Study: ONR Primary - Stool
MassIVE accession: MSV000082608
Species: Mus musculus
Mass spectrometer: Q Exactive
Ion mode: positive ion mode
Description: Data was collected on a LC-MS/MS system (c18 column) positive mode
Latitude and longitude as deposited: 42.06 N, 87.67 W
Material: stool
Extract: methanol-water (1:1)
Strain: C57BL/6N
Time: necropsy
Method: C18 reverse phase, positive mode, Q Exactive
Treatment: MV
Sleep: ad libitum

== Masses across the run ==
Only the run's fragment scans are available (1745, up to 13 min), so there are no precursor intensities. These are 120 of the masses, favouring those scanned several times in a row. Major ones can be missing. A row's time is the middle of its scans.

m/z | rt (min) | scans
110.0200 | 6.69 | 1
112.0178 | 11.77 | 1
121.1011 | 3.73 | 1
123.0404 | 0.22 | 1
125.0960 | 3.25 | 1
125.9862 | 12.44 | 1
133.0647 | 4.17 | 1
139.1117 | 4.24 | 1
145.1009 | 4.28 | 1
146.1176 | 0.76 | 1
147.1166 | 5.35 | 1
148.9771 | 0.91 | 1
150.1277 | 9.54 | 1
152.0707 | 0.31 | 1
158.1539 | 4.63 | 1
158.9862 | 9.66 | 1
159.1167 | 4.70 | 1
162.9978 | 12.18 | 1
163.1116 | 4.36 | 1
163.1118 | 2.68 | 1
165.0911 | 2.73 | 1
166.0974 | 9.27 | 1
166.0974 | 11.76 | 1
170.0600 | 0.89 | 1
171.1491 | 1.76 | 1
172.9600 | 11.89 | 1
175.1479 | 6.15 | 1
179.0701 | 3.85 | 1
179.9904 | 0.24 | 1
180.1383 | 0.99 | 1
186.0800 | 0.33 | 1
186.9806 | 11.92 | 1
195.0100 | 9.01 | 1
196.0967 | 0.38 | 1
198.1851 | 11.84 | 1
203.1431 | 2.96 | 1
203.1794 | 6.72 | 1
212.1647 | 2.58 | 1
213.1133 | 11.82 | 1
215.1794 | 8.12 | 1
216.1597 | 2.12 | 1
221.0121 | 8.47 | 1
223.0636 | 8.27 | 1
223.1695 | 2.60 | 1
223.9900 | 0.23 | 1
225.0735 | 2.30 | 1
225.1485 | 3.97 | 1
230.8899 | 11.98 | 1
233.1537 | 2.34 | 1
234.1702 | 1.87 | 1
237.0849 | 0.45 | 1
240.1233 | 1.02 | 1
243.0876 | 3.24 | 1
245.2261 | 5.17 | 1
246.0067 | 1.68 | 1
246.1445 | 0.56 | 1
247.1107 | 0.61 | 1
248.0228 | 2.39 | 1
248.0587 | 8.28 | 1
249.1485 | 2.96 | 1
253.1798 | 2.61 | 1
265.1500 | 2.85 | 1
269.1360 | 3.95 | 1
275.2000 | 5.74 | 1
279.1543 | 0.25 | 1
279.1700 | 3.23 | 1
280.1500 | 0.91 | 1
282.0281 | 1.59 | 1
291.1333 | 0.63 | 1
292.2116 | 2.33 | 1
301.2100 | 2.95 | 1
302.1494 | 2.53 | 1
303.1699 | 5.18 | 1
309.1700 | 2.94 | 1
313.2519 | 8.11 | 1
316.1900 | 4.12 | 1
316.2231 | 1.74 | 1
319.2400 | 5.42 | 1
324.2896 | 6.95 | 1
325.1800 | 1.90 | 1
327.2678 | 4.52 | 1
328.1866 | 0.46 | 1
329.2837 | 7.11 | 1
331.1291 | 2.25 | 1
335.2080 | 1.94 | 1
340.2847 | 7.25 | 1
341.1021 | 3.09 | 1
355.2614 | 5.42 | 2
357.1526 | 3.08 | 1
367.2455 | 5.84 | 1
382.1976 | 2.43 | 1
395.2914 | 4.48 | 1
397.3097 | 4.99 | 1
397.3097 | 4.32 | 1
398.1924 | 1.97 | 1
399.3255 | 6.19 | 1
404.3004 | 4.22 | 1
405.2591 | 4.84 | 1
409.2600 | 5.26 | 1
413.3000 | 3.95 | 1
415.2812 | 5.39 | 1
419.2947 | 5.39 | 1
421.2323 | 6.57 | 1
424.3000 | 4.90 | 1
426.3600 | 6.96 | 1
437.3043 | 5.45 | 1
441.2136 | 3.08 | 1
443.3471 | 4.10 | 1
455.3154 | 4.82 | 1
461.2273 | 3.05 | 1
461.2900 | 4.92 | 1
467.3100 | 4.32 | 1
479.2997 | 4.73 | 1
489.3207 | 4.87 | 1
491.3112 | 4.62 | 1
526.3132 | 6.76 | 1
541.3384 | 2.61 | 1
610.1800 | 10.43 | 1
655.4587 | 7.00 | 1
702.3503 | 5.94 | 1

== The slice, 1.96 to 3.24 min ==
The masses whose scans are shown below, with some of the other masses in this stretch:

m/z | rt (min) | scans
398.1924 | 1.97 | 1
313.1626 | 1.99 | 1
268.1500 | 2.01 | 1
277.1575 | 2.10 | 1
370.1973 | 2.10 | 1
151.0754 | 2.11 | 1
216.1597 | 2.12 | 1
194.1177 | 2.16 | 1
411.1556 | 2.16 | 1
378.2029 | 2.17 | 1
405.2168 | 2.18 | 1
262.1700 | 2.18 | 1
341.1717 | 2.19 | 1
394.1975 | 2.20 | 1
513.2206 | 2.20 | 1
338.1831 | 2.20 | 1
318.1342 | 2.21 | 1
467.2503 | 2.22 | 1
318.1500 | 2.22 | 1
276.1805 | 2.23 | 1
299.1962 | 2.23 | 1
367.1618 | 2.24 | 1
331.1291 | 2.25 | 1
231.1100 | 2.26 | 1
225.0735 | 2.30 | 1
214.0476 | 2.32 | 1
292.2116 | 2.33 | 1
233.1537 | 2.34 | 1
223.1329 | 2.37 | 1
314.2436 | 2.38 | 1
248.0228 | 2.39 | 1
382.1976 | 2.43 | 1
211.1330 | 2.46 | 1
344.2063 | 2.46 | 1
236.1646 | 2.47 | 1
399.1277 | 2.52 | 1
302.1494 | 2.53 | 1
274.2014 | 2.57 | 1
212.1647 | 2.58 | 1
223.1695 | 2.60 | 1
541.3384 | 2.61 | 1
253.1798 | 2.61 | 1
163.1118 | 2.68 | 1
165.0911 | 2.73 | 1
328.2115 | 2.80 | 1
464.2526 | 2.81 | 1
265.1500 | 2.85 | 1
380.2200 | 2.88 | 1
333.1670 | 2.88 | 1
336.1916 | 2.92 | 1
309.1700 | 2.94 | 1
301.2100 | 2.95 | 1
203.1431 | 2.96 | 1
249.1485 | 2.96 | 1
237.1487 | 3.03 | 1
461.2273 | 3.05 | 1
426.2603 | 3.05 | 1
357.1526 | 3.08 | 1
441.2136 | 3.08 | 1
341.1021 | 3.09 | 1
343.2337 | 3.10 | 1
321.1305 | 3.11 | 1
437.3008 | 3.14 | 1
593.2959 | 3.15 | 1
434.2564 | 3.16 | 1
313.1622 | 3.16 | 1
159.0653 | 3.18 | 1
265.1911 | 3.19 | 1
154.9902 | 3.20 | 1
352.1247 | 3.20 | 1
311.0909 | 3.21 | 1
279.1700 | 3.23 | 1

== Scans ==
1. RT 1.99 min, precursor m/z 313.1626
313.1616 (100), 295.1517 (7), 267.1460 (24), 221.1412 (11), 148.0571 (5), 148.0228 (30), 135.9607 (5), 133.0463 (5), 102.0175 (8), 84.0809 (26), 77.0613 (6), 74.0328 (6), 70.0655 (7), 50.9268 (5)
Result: Losses from the precursor: H2O to 295.1517. Fragments with one fitting formula: 84.0809 C5H10N+, 70.0655 C4H8N+.

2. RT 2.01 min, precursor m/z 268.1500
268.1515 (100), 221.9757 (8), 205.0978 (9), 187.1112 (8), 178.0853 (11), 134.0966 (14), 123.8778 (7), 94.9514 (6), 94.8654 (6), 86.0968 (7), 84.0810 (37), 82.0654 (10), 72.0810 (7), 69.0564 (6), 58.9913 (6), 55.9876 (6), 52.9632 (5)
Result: Fragments with one fitting formula: 134.0966 C9H12N+, 86.0968 C5H12N+, 84.0810 C5H10N+, 82.0654 C5H8N+, 72.0810 C4H10N+.

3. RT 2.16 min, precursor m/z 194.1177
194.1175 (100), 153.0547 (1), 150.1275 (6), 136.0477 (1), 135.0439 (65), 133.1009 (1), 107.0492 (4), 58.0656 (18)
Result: Tentatively (4-carboxyphenyl)methyl-trimethylazanium, C[N+](C)(C)Cc1ccc(C(=O)O)cc1 or a related isomer (C11H16NO2, [M]+).
Assigned peaks:
- 58.0656 C3H8N+ (loss of C8H8O2)
- 107.0492 C7H7O+ (loss of C4H9NO)
- 135.0439 C8H7O2+ (loss of C3H9N)
- 150.1275 C10H16N+ (loss of CO2)
- 194.1175 C11H16NO2+ precursor
Possible structures for C11H16NO2 [M]+ (probability):
- (4-carboxyphenyl)methyl-trimethylazanium, C[N+](C)(C)Cc1ccc(C(=O)O)cc1, p=50%
- (3-carboxyphenyl)methyl-trimethylazanium, C[N+](C)(C)Cc1cccc(C(=O)O)c1, p=6%
- none of these, p=44%

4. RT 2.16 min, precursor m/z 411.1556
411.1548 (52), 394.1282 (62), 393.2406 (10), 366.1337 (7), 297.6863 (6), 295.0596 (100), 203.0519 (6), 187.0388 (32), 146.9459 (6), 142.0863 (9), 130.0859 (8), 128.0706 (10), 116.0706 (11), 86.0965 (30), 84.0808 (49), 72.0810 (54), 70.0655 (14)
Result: Losses from the precursor: NH3 to 394.1282. Formula candidates: C22H23N2O6+ 0.75; C20H25ClN4NaO2+ 0.16. Assuming C22H23N2O6+: assigned ions: 394.1282 C22H20NO6+, 366.1337 C21H20NO5+, 295.0596 C17H11O5+, 187.0388 C11H7O3+, 142.0863 C7H12NO2+, 130.0859 C6H12NO2+, 128.0706 C6H10NO2+, 116.0706 C5H10NO2+, 86.0965 C5H12N+, 84.0808 C5H10N+, 72.0810 C4H10N+, 70.0655 C4H8N+.

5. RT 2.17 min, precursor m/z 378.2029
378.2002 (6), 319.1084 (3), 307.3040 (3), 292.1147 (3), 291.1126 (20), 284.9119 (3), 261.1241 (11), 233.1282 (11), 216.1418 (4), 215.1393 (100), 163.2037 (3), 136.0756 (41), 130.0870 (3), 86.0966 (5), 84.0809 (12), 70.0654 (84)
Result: Tentatively Tyr-Pro-Val, CC(C)C(NC(=O)C1CCCN1C(=O)C(N)Cc1ccc(O)cc1)C(=O)O or a related isomer (C19H27N3O5, [M+H]+). Class: Carboxylic acids and derivatives.
Assigned peaks:
- 70.0654 C4H8N+
- 84.0809 C5H10N+
- 86.0966 C5H12N+
- 136.0756 C8H10NO+
- 215.1393 C10H19N2O3+ (loss of C9H9NO2)
- 233.1282 C13H17N2O2+ (loss of C6H11NO3)
- 261.1241 C14H17N2O3+ (loss of C5H11NO2)
- 378.2002 C19H28N3O5+ precursor

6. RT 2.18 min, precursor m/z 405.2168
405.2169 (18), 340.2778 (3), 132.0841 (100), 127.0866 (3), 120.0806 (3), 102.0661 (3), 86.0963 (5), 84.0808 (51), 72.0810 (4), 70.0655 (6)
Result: Fragments with one fitting formula: 84.0808 C5H10N+, 70.0655 C4H8N+. Formula candidates: C17H33N4O5S+ 0.12.

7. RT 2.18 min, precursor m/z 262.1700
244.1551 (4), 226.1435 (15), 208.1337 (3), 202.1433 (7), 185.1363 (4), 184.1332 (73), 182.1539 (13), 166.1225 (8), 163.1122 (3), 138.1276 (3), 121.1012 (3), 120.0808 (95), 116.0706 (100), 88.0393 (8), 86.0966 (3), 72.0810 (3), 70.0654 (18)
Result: Fragments with one fitting formula: 70.0654 C4H8N+.

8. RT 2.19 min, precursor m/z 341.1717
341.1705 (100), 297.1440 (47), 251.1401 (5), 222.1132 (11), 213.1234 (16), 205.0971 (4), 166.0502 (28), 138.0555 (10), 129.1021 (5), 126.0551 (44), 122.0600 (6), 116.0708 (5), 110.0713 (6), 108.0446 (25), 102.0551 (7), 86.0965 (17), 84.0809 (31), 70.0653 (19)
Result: Best ion formula, uncertain: C16H25N2O6+. This scan alone may not settle the call.
Assigned peaks:
- 70.0653 C4H8N+
- 84.0809 C5H10N+
- 86.0965 C5H12N+
- 102.0551 C4H8NO2+
- 108.0446 C6H6NO+
- 116.0708 C5H10NO2+
- 122.0600 C7H8NO+
- 126.0551 C6H8NO2+
- 129.1021 C6H13N2O+
- 138.0555 C7H8NO2+
- 166.0502 C8H8NO3+ (loss of C8H17NO3)
- 205.0971 C11H13N2O2+ (loss of C5H12O4)
- 213.1234 C10H17N2O3+ (loss of C6H8O3)
- 222.1132 C12H16NO3+ (loss of C4H9NO3)
- 251.1401 C13H19N2O3+ (loss of C3H6O3)
- 297.1440 C14H21N2O5+ (loss of C2H4O)
- 341.1705 C16H25N2O6+ precursor
Possible structures for C16H24N2O6 [M+H]+ (probability):
- Miridesap, O=C(O)C1CCCN1C(=O)CCCCC(=O)N1CCCC1C(=O)O, p=41%
- none of these, p=59%

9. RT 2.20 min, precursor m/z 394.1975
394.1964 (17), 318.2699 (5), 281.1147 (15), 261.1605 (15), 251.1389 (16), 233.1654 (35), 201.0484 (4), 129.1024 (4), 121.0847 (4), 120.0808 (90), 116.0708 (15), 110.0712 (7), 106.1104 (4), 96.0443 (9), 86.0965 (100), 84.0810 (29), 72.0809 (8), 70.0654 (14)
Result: Tentatively Ile-Phe-Asp, CCC(C)C(N)C(=O)NC(Cc1ccccc1)C(=O)NC(CC(=O)O)C(=O)O or a related isomer (C19H27N3O6, [M+H]+).
Assigned peaks:
- 70.0654 C4H8N+
- 72.0809 C4H10N+
- 84.0810 C5H10N+
- 86.0965 C5H12N+
- 96.0443 C5H6NO+
- 110.0712 C5H8N3+
- 116.0708 C5H10NO2+
- 120.0808 C8H10N+
- 129.1024 C6H13N2O+
- 233.1654 C14H21N2O+ (loss of C5H7NO5)
- 251.1389 C13H19N2O3+ (loss of C6H9NO3)
- 261.1605 C15H21N2O2+ (loss of C4H7NO4)
- 281.1147 C16H15N3O2+•
- 394.1964 C19H28N3O6+ precursor

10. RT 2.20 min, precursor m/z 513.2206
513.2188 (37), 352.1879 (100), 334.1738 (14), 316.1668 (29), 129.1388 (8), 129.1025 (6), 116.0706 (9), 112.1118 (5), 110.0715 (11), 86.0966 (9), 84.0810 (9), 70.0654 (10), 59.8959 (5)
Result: Fragments with one fitting formula: 129.1388 C7H17N2+, 129.1025 C6H13N2O+, 116.0706 C5H10NO2+, 112.1118 C7H14N+, 110.0715 C5H8N3+, 86.0966 C5H12N+, 84.0810 C5H10N+, 70.0654 C4H8N+.

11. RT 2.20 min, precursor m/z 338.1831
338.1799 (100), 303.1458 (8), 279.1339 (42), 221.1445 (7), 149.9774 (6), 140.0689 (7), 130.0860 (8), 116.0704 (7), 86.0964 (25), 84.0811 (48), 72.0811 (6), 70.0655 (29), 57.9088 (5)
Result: Losses from the precursor: H2O + NH3 to 303.1458. Fragments with one fitting formula: 116.0704 C5H10NO2+, 86.0964 C5H12N+, 84.0811 C5H10N+, 72.0811 C4H10N+, 70.0655 C4H8N+.

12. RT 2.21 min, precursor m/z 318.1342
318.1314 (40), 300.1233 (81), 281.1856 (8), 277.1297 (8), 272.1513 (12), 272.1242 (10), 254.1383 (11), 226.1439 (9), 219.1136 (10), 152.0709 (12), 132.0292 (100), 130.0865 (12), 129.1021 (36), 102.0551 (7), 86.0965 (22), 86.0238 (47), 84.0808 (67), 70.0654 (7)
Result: Best ion formula, uncertain: C17H20NO5+. This scan alone may not settle the call.
Assigned peaks:
- 70.0654 C4H8N+
- 84.0808 C5H10N+
- 86.0238 C3H4NO2+
- 86.0965 C5H12N+
- 102.0551 C4H8NO2+
- 130.0865 C6H12NO2+ (loss of C11H8O3)
- 132.0292 C4H6NO4+ (loss of C13H14O)
- 152.0709 C8H10NO2+ (loss of C9H10O3)
- 300.1233 C17H18NO4+ (loss of H2O)
- 318.1314 C17H20NO5+ precursor

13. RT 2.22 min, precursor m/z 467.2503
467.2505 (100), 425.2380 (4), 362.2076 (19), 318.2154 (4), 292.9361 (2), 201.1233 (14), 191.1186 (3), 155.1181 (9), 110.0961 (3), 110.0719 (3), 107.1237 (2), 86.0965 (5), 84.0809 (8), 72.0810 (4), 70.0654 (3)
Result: Best ion formula, uncertain: C22H35N4O7+. This scan alone may not settle the call.
Assigned peaks:
- 70.0654 C4H8N+
- 72.0810 C4H10N+
- 84.0809 C5H10N+
- 86.0965 C5H12N+
- 110.0719 C5H8N3+
- 110.0961 C7H12N+
- 155.1181 C8H15N2O+
- 191.1186 C11H15N2O+
- 201.1233 C9H17N2O3+
- 362.2076 C19H28N3O4+ (loss of C3H7NO3)
- 425.2380 C20H33N4O6+ (loss of C2H2O)
- 467.2505 C22H35N4O7+ precursor

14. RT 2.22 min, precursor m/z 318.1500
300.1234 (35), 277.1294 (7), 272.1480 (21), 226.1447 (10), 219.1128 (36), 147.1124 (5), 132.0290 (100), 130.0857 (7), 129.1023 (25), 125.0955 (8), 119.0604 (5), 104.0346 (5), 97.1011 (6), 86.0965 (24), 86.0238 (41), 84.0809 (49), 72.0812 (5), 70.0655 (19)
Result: Fragments with one fitting formula: 129.1023 C6H13N2O+, 119.0604 C7H7N2+, 97.1011 C7H13+, 86.0965 C5H12N+, 86.0238 C3H4NO2+, 84.0809 C5H10N+, 70.0655 C4H8N+.

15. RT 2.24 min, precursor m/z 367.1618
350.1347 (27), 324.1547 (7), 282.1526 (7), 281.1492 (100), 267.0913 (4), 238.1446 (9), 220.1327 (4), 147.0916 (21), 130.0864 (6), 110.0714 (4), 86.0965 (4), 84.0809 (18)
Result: Best ion formula, uncertain: C16H23N4O6+. This scan alone may not settle the call.
Assigned peaks:
- 84.0809 C5H10N+
- 86.0965 C5H12N+
- 110.0714 C5H8N3+
- 130.0864 C6H12NO2+
- 147.0916 C9H11N2+
- 220.1327 C13H18NO2+ (loss of C3H5N3O4)
- 238.1446 C13H20NO3+ (loss of C3H3N3O3)
- 281.1492 C14H21N2O4+ (loss of C2H2N2O2)
- 324.1547 C15H22N3O5+ (loss of HNCO)
- 350.1347 C16H20N3O6+ (loss of NH3)

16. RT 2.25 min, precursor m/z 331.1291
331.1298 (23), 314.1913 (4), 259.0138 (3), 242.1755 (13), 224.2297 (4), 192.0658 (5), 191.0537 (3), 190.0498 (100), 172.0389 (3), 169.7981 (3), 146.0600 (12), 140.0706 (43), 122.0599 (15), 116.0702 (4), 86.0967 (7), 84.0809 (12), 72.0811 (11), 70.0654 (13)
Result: Fragments with one fitting formula: 140.0706 C7H10NO2+, 122.0599 C7H8NO+, 86.0967 C5H12N+, 84.0809 C5H10N+, 72.0811 C4H10N+, 70.0654 C4H8N+. Formula candidates: C17H19N2O5+ 0.27.

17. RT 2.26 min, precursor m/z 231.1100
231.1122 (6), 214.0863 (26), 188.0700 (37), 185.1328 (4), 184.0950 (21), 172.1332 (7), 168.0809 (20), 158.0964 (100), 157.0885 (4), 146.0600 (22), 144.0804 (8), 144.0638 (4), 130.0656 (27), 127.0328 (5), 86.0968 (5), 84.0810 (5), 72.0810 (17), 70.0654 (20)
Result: Best ion formula, uncertain: C11H16N2NaO2+. Another ion of the same compound would help confirm this.
Assigned peaks:
- 70.0654 C4H8N+ (loss of C7H8NNaO2)
- 72.0810 C4H10N+ (loss of C7H6NNaO2)
- 84.0810 C5H10N+ (loss of C6H6NNaO2)
- 86.0968 C5H12N+ (loss of C6H4NNaO2)
- 130.0656 C9H8N+
- 144.0804 C10H10N+
- 146.0600 C9H8NO+
- 158.0964 C11H12N+
- 231.1122 C11H16N2NaO2+ precursor

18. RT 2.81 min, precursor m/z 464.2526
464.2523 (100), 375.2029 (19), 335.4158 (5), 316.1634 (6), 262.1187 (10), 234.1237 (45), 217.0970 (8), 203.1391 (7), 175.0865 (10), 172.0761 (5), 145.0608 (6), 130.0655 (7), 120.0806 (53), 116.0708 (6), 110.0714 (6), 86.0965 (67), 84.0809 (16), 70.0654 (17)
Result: C22H34N5O6+; most likely C22H33N5O6 as [M+H]+. No structure assigned. Class: Polypeptides.
Assigned peaks:
- 70.0654 C4H8N+
- 84.0809 C5H10N+
- 86.0965 C5H12N+
- 110.0714 C5H8N3+
- 116.0708 C5H10NO2+
- 120.0806 C8H10N+
- 130.0655 C9H8N+
- 145.0608 C5H9N2O3+
- 172.0761 C11H10NO+
- 175.0865 C10H11N2O+
- 203.1391 C9H19N2O3+
- 217.0970 C12H13N2O2+
- 234.1237 C12H16N3O2+
- 262.1187 C13H16N3O3+
- 375.2029 C19H27N4O4+ (loss of C3H7NO2)
- 464.2523 C22H34N5O6+ precursor
Possible structures for C22H33N5O6 [M+H]+ (probability):
- CC(C)CC(NC(=O)C(Cc1ccccc1)NC(=O)C(N)CC(N)=O)C(=O)NC(C)C(=O)O (in silico), p=12%
- CCC(C)C(NC(=O)C(Cc1ccccc1)NC(=O)C(N)CC(N)=O)C(=O)NC(C)C(=O)O (in silico), p=6%
- none of these, p=82%

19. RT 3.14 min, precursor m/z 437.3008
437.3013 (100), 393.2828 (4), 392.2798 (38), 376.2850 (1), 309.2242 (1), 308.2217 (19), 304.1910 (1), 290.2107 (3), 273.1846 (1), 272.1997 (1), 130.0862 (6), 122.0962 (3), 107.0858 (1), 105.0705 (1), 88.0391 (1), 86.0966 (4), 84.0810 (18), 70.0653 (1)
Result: Losses from the precursor: CH3NO to 392.2798. Formula candidates: C24H41N2O5+ 0.77. Assuming C24H41N2O5+: peaks explained: 392.2798 C23H38NO4+, 308.2217 C18H30NO3+, 290.2107 C18H28NO2+, 130.0862 C6H12NO2+, 122.0962 C8H12N+, 86.0966 C5H12N+, 84.0810 C5H10N+.

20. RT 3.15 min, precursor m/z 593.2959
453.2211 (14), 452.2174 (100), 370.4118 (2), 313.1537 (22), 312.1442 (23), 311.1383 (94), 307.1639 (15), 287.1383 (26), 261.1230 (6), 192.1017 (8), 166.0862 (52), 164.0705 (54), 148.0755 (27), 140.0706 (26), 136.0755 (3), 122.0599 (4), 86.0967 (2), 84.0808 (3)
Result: C32H41N4O7+; most likely C32H40N4O7 as [M+H]+. No structure assigned. Class: Tetrapyrroles and derivatives.
Assigned peaks:
- 140.0706 C7H10NO2+
- 148.0755 C9H10NO+
- 164.0705 C9H10NO2+
- 166.0862 C9H12NO2+
- 192.1017 C11H14NO2+
- 261.1230 C14H17N2O3+
- 287.1383 C16H19N2O3+
- 307.1639 C16H23N2O4+
- 311.1383 C18H19N2O3+
- 313.1537 C18H21N2O3+
- 452.2174 C25H30N3O5+ (loss of C7H11NO2)

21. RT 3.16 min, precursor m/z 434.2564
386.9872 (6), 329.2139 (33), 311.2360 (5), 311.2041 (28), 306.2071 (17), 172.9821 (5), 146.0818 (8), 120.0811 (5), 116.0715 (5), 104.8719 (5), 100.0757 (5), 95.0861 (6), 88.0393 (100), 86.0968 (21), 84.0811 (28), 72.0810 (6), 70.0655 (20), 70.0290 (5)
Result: Formula candidates: C21H40NO6S+ 0.74. The first would be C21H39NO6S as [M+H]+. Assuming C21H40NO6S+: fragments: 329.2139 C18H33O3S+, 311.2041 C18H31O2S+, 306.2071 C18H28NO3+, 146.0818 C6H12NO3+, 120.0811 C8H10N+, 116.0715 C5H10NO2+, 100.0757 C5H10NO+, 95.0861 C7H11+, 88.0393 C3H6NO2+, 86.0968 C5H12N+, 84.0811 C5H10N+, 72.0810 C4H10N+, 70.0655 C4H8N+, 70.0290 C3H4NO+.

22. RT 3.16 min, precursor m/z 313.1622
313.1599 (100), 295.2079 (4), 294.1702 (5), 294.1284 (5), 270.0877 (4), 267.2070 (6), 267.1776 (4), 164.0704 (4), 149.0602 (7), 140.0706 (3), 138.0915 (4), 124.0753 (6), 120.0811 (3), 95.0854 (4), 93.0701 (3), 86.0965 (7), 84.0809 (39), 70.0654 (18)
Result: Fragments with one fitting formula: 140.0706 C7H10NO2+, 138.0915 C8H12NO+, 120.0811 C8H10N+, 95.0854 C7H11+, 93.0701 C7H9+, 86.0965 C5H12N+, 84.0809 C5H10N+, 70.0654 C4H8N+.

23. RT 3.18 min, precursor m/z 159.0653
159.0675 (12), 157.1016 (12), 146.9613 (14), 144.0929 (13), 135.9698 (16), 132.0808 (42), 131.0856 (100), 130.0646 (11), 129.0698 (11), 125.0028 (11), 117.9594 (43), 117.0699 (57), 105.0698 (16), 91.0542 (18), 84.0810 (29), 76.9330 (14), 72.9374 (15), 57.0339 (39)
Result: Fragments with one fitting formula: 130.0646 C9H8N+, 105.0698 C8H9+, 91.0542 C7H7+, 57.0339 C3H5O+.

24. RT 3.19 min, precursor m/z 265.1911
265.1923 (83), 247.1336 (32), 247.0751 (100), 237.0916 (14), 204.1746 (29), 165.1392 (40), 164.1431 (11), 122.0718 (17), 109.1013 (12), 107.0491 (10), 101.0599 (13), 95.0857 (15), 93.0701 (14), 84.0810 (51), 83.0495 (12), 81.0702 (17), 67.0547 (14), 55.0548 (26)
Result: The ion is C15H25N2O2+. This scan alone may not settle the call.
Assigned peaks:
- 55.0548 C4H7+
- 67.0547 C5H7+ (loss of C10H18N2O2)
- 81.0702 C6H9+ (loss of C9H16N2O2)
- 83.0495 C5H7O+ (loss of C10H18N2O)
- 84.0810 C5H10N+ (loss of C10H15NO2)
- 93.0701 C7H9+ (loss of C8H16N2O2)
- 95.0857 C7H11+ (loss of C8H14N2O2)
- 101.0599 C5H9O2+ (loss of C10H16N2)
- 107.0491 C7H7O+ (loss of C8H18N2O)
- 109.1013 C8H13+ (loss of C7H12N2O2)
- 122.0718 C8H10O+•
- 164.1431 C11H18N+ (loss of C4H7NO2)
- 165.1392 C10H17N2+ (loss of C5H8O2)
- 204.1746 C14H22N+ (loss of CH3NO2)
- 265.1923 C15H25N2O2+ precursor
Possible structures (probability):
- Ketobemidone, CCC(=O)C1(c2cccc(O)c2)CCN(C)CC1 as [M+NH4]+, p=19%
- Methoxetamine, CCNC1(c2cccc(OC)c2)CCCCC1=O as [M+NH4]+, p=10%
- Sophoranol, O=C1CCCC2C3CCCN4CCCC(O)(CN12)C34 as [M+H]+, p=4%
- O=C1CCCC2(O)C3CCCN4CCCC(CN12)C34 as [M+H]+, p=4%
- 6.beta.-Hydroxylupanine, O=C1CCCC2C3CC(C4CCCCN4C3)C(O)N12 as [M+H]+, p=4%
- none of these, p=59%

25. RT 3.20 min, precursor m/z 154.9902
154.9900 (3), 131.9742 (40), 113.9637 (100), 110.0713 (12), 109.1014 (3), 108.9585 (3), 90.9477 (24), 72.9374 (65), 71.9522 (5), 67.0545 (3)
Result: Reads as inorganic or metal-containing ion.

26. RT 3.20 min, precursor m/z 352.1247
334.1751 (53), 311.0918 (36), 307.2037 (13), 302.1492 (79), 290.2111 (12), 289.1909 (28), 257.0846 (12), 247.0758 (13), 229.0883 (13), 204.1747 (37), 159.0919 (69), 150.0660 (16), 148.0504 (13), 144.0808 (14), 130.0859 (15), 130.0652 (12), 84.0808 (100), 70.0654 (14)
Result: Fragments with one fitting formula: 159.0919 C10H11N2+, 144.0808 C10H10N+, 130.0652 C9H8N+, 84.0808 C5H10N+, 70.0654 C4H8N+.

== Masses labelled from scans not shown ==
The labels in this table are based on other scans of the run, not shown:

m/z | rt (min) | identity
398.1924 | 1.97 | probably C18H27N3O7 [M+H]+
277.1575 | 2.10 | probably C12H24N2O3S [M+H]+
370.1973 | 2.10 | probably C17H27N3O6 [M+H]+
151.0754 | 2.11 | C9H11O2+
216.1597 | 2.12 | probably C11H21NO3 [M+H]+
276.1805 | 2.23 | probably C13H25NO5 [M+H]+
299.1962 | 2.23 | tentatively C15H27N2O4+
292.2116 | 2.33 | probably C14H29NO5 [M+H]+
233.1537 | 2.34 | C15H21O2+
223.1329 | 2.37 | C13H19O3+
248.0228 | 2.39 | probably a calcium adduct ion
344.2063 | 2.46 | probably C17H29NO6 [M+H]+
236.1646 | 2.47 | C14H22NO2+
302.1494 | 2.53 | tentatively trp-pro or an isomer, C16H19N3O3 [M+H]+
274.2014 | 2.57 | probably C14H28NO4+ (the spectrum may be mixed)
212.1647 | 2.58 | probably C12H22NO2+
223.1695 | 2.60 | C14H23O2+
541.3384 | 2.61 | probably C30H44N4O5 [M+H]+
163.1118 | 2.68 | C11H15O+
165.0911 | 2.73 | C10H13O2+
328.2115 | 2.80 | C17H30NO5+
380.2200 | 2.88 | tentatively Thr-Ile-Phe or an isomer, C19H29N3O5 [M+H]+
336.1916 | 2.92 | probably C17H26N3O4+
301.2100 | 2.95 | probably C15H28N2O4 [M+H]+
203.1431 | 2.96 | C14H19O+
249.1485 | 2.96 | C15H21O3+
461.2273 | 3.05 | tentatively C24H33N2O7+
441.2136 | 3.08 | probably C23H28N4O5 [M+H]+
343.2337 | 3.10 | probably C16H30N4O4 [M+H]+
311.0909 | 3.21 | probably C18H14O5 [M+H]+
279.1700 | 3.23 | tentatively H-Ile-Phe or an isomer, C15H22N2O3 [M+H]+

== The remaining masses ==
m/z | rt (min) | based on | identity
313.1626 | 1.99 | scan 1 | not assigned
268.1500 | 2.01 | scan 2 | not assigned
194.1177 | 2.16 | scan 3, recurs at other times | tentatively (4-carboxyphenyl)methyl-trimethylazanium or an isomer, C11H16NO2 [M]+, usually a lab contaminant (perhaps background, or a peak's tail)
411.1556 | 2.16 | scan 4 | not assigned
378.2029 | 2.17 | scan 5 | tentatively Tyr-Pro-Val or an isomer, C19H27N3O5 [M+H]+
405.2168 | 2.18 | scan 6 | not assigned
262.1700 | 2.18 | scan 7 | not assigned
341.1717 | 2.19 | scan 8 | tentatively C16H25N2O6+
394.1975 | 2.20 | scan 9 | tentatively Ile-Phe-Asp or an isomer, C19H27N3O6 [M+H]+
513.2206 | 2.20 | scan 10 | not assigned
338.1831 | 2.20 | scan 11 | not assigned
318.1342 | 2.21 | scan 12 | tentatively C17H20NO5+
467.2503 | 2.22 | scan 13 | tentatively C22H35N4O7+
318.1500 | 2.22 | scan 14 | not assigned
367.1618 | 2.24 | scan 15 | tentatively C16H23N4O6+
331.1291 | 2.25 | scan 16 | not assigned
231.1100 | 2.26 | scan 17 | tentatively C11H16N2NaO2+
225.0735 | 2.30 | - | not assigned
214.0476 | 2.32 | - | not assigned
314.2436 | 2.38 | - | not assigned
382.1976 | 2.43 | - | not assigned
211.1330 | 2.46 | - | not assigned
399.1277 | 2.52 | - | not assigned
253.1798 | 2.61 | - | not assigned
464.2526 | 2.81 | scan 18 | probably C22H33N5O6 [M+H]+
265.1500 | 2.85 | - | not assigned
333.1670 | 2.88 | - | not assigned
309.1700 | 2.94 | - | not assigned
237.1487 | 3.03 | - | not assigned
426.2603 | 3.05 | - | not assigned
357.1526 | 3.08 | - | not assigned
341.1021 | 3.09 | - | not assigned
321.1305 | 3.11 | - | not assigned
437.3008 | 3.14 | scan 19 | not assigned
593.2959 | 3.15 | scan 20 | probably C32H40N4O7 [M+H]+
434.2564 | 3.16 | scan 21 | not assigned
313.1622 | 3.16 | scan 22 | not assigned
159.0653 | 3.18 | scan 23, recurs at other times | not assigned (perhaps background, or a peak's tail)
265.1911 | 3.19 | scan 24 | probably C15H25N2O2+
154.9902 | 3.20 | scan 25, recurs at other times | probably an inorganic or metal-containing ion (perhaps background, or a peak's tail)
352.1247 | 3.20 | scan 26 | not assigned